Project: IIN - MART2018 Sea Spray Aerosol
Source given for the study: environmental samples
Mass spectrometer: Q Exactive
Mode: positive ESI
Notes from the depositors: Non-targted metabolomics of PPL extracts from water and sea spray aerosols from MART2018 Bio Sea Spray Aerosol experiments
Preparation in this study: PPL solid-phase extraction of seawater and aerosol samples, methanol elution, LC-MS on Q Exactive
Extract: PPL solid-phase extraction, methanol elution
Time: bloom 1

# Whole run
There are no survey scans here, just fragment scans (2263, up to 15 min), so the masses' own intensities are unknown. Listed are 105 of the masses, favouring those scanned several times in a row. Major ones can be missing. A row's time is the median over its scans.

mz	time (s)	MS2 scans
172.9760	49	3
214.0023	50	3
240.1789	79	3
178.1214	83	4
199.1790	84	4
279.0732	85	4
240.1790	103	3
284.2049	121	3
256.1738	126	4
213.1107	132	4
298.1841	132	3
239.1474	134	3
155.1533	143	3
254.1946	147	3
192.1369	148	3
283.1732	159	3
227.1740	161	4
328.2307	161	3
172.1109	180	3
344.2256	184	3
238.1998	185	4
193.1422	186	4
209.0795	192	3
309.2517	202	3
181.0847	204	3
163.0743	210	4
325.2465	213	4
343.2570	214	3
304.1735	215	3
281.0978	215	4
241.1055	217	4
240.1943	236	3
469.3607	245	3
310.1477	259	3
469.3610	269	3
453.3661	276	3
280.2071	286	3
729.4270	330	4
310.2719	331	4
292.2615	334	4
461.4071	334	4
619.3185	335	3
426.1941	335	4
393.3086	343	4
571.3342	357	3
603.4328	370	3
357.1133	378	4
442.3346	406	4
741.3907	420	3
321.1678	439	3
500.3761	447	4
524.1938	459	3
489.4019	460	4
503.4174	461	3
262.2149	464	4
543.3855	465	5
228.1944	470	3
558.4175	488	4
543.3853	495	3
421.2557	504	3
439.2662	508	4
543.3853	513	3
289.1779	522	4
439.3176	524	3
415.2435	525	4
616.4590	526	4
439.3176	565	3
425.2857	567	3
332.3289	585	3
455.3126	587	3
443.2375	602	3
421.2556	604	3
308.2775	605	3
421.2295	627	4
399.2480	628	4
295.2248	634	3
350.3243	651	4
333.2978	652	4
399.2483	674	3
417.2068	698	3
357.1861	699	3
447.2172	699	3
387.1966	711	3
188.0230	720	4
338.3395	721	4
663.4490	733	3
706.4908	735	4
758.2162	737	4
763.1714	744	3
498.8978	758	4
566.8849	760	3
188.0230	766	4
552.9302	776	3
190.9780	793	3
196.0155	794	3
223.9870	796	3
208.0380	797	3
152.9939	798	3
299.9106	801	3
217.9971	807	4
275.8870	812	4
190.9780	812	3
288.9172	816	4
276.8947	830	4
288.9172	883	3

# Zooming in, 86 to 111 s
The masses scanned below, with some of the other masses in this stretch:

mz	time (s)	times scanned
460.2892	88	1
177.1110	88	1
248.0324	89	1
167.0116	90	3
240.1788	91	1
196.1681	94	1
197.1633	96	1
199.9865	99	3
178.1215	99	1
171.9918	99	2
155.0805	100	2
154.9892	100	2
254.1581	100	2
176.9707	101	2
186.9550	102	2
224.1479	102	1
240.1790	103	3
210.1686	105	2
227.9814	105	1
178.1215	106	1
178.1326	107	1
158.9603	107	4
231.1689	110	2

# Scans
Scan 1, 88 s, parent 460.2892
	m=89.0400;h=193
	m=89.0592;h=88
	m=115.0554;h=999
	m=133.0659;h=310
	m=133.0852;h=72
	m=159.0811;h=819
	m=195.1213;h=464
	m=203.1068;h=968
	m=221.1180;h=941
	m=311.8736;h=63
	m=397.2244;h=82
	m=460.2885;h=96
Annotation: Low-mass fragments fit 133.0852 C6H13O3+, 89.0592 C4H9O2+. Formula: undetermined. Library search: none.

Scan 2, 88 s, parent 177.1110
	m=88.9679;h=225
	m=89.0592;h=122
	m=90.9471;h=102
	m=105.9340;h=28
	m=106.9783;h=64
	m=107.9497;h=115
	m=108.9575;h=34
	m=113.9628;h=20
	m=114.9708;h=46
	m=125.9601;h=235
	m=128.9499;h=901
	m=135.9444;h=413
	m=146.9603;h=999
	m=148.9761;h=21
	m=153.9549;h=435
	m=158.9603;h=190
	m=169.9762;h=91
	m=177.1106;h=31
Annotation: Likely inorganic or metal-containing ion.

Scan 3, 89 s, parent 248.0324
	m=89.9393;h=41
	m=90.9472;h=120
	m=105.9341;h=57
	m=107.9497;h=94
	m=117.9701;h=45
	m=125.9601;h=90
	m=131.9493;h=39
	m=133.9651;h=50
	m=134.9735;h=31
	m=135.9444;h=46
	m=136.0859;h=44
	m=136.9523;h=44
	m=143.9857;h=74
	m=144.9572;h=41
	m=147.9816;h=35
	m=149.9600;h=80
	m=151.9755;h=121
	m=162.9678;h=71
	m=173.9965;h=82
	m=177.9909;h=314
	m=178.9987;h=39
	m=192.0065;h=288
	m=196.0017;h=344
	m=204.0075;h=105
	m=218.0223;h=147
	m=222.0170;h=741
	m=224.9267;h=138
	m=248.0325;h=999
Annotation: Neutral losses: CH2O to 218.0223. Formula: undetermined. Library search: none.

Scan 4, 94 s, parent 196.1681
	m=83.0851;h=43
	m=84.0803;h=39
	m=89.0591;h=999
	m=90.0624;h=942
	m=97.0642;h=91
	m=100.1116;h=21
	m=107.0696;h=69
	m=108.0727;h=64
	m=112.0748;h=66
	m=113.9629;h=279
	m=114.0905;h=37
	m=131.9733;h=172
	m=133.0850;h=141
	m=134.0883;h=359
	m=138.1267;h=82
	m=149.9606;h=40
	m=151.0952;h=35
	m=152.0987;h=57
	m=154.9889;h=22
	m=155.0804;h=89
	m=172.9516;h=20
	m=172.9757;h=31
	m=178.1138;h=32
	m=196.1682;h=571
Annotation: Best ion formula, uncertain: C12H22NO+. This spectrum alone may not be enough to confirm it. Much of the strong signal is not assigned to this ion.

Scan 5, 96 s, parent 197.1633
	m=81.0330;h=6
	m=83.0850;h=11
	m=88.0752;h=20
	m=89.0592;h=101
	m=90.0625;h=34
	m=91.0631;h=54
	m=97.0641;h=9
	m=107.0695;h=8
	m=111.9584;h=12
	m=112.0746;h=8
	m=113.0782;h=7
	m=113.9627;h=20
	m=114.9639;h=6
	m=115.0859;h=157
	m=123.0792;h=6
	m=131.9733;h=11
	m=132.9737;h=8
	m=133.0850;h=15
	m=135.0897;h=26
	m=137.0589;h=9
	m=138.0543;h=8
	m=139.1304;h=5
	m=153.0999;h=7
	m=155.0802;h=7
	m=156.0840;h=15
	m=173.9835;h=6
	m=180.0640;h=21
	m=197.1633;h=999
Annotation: Best ion formula, uncertain: C11H21N2O+. A better scan would help confirm this.

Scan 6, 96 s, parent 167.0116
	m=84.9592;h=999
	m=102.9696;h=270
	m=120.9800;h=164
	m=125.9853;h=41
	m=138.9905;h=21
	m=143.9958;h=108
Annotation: Likely inorganic or metal-containing ion.

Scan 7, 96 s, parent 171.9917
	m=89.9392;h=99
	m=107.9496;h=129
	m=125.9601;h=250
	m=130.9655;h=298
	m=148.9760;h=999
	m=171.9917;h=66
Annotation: Likely inorganic or metal-containing ion.

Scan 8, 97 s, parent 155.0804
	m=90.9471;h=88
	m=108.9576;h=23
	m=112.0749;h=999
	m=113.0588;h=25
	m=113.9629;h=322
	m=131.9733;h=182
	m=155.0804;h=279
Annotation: Best ion formula, uncertain: C7H11N2O2+.
Peak formulas, by exact mass:
- 155.0804 precursor
- 112.0749 C6H10NO+ (HNCO lost)

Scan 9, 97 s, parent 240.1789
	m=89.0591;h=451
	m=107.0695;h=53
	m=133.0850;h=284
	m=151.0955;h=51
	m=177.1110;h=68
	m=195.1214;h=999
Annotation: [M+NH4]+ of C10H22O5, probably 3,6,9,12-Tetraoxatetradecan-1-ol, CCOCCOCCOCCOCCO. Class: Organooxygen compounds.
Peak formulas, by exact mass:
- 195.1214 C8H19O5+ (C2H7N lost)
- 177.1110 C8H17O4+
- 151.0955 C6H15O4+ (C4H11NO lost)
- 107.0695 C4H11O3+
- 89.0591 C4H9O2+
Candidates for C10H22O5 [M+NH4]+, with the chance of each:
- 0.73 3,6,9,12-Tetraoxatetradecan-1-ol, CCOCCOCCOCCOCCO
- 0.27 none of these

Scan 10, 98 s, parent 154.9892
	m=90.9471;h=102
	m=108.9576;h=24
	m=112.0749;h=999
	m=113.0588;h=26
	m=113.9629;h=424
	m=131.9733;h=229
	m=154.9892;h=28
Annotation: Reads as iron adduct ion (FeC4H7N2O+). A better scan would help confirm this.

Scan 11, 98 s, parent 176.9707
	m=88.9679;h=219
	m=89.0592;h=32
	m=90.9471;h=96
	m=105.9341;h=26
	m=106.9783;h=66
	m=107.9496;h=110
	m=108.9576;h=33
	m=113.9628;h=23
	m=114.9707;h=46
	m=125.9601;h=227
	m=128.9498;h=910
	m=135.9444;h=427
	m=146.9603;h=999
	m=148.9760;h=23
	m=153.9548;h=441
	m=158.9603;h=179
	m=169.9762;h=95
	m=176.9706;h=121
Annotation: Likely inorganic or metal-containing ion.

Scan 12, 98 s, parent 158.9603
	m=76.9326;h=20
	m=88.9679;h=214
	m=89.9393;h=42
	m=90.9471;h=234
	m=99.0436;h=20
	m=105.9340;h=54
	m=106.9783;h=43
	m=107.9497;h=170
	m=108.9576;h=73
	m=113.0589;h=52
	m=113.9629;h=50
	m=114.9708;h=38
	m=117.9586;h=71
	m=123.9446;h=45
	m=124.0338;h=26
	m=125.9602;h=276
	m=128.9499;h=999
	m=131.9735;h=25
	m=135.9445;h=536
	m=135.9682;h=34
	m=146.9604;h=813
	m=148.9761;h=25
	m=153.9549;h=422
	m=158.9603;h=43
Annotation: Likely inorganic or metal-containing ion.

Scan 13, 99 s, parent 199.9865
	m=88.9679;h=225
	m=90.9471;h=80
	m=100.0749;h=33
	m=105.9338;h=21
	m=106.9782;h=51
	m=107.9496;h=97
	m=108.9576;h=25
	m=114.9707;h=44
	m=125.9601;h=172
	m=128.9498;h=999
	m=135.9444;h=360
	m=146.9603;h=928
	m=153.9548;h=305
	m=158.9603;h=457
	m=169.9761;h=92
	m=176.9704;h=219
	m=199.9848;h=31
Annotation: Likely inorganic or metal-containing ion.

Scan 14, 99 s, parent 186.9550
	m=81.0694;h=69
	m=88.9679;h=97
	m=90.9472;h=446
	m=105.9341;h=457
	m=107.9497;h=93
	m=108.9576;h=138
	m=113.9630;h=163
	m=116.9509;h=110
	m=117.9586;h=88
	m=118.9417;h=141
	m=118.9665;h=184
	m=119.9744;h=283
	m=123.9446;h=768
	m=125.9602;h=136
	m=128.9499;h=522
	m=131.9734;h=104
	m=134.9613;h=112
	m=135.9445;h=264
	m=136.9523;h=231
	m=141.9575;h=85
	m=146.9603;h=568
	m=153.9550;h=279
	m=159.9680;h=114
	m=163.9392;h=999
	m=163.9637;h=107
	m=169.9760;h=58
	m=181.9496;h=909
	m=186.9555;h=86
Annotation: Likely inorganic or metal-containing ion.

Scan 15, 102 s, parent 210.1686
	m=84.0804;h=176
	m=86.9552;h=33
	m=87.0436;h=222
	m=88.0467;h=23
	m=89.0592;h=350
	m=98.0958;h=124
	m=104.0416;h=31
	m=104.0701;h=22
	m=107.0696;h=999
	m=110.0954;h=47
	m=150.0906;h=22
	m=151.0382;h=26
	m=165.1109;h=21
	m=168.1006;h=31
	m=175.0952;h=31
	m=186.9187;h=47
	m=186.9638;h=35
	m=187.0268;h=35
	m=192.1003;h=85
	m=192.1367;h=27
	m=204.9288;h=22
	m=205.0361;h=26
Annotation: Low-mass fragments fit 107.0696 C4H11O3+. Formula: undetermined. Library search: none.

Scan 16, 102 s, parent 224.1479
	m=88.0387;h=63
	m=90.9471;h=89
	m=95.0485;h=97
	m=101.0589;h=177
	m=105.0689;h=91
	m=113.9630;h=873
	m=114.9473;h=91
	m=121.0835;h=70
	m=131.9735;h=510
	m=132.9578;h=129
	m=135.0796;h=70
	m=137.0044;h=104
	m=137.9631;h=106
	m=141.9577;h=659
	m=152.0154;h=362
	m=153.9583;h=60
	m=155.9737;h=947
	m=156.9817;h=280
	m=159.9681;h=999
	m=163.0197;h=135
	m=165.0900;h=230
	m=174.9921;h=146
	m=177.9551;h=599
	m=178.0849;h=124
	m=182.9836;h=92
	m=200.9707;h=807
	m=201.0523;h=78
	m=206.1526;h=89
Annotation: Formula: undetermined. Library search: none.

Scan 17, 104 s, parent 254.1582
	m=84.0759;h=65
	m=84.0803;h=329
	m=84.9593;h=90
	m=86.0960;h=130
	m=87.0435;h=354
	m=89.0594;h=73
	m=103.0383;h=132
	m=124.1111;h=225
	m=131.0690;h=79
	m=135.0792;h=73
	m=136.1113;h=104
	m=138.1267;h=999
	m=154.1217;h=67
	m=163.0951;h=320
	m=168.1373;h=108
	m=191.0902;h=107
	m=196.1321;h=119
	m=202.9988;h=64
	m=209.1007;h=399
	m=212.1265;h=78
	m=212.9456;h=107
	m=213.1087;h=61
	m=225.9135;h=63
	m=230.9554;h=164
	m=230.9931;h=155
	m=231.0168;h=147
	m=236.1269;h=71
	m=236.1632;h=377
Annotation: Ion formula C10H24NO6+; adduct and structure open.
Peak formulas, by exact mass:
- 209.1007 C8H17O6+ (C2H7N lost)
- 191.0902 C8H15O5+
- 163.0951 C7H15O4+ (C3H9NO2 lost)
- 154.1217 C9H16NO+
- 135.0792 C9H11O+
- 131.0690 C6H11O3+
- 103.0383 C4H7O3+
- 89.0594 C4H9O2+
- 87.0435 C4H7O2+

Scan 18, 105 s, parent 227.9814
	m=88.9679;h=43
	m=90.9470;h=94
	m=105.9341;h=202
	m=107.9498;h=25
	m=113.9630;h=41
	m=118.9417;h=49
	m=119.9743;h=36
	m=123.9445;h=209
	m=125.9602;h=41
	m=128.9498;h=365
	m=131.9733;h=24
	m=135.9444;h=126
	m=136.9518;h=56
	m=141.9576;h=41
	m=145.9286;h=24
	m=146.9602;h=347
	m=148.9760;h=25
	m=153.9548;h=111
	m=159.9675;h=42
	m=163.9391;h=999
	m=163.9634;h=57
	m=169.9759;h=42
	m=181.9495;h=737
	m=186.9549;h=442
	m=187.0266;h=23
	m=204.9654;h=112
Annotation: Likely inorganic or metal-containing ion.

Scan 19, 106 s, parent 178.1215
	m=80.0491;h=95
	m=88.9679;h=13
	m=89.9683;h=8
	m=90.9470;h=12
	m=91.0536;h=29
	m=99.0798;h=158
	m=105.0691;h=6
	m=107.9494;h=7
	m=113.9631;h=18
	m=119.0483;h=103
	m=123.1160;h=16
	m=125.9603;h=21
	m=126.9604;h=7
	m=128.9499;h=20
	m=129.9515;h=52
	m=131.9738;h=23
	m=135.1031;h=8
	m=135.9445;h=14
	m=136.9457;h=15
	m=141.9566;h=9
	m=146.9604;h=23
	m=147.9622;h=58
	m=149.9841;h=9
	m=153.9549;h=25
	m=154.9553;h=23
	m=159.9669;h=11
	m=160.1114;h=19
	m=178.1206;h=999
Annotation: Tentatively 6-pyridin-1-ium-1-ylhexan-2-one, CC(=O)CCCC[n+]1ccccc1 (C11H16NO, [M]+).
Peak formulas, by exact mass:
- 178.1206 precursor
- 160.1114 C11H14N+ (H2O lost)
- 123.1160 C9H15+ (C2HNO lost)
- 119.0483 C8H7O+ (C3H9N lost)
- 99.0798 C6H11O+ (C5H5N lost)
- 91.0536 C7H7+ (C4H9NO lost)
- 80.0491 C5H6N+ (C6H10O lost)
Candidates for C11H16NO [M]+, with the chance of each:
- 0.62 6-pyridin-1-ium-1-ylhexan-2-one, CC(=O)CCCC[n+]1ccccc1
- 0.38 none of these

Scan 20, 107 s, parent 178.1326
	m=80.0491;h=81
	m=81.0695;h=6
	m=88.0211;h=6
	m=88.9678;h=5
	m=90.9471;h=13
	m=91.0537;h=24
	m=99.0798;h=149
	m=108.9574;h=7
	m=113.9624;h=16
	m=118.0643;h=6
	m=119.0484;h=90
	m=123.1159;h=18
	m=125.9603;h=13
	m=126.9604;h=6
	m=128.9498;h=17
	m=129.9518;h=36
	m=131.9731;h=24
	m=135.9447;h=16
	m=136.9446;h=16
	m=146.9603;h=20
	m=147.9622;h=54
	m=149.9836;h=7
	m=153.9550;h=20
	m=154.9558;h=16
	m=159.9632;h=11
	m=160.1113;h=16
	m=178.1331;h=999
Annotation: Low-mass fragments fit 123.1159 C9H15+, 99.0798 C6H11O+, 91.0537 C7H7+, 80.0491 C5H6N+. Possible markers: 91.0537 (benzyl or tropylium). Formula: undetermined. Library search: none.

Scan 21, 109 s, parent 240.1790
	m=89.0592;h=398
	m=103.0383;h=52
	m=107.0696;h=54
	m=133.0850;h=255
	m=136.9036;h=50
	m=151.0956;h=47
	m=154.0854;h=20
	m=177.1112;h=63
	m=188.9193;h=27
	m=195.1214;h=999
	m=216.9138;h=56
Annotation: [M+NH4]+ of C10H22O5, probably 3,6,9,12-Tetraoxatetradecan-1-ol, CCOCCOCCOCCOCCO. Class: Organooxygen compounds.
Peak formulas, by exact mass:
- 195.1214 C8H19O5+ (C2H7N lost)
- 177.1112 C8H17O4+
- 151.0956 C6H15O4+ (C4H11NO lost)
- 107.0696 C4H11O3+
- 103.0383 C4H7O3+
- 89.0592 C4H9O2+
Candidates for C10H22O5 [M+NH4]+, with the chance of each:
- 0.72 3,6,9,12-Tetraoxatetradecan-1-ol, CCOCCOCCOCCOCCO
- 0.28 none of these

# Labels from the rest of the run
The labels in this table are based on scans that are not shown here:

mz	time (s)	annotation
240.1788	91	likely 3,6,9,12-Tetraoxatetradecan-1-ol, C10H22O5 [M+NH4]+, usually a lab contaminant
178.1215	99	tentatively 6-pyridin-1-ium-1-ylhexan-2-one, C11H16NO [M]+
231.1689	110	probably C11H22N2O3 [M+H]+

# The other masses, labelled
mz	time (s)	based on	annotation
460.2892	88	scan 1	unassigned
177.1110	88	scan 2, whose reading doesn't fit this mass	unassigned
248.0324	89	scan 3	unassigned
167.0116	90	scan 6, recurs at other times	probably an inorganic or metal-containing ion (perhaps background, or a peak's tail)
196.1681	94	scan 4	tentatively C12H22NO+ (the spectrum may be mixed)
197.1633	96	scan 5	tentatively C11H21N2O+
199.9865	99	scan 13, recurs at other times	probably an inorganic or metal-containing ion (perhaps background, or a peak's tail)
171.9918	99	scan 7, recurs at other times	probably an inorganic or metal-containing ion (perhaps background, or a peak's tail)
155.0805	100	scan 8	tentatively C7H11N2O2+
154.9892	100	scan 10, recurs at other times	probably an iron adduct ion (perhaps background, or a peak's tail)
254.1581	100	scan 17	C10H24NO6+
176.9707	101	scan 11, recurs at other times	probably an inorganic or metal-containing ion (perhaps background, or a peak's tail)
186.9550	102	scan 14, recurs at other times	probably an inorganic or metal-containing ion (perhaps background, or a peak's tail)
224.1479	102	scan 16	unassigned
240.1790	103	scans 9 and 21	likely 3,6,9,12-Tetraoxatetradecan-1-ol, C10H22O5 [M+NH4]+, usually a lab contaminant
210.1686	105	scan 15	unassigned
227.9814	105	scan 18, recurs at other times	probably an inorganic or metal-containing ion (perhaps background, or a peak's tail)
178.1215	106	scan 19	tentatively 6-pyridin-1-ium-1-ylhexan-2-one, C11H16NO [M]+
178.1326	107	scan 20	unassigned
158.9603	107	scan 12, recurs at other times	probably an inorganic or metal-containing ion (perhaps background, or a peak's tail)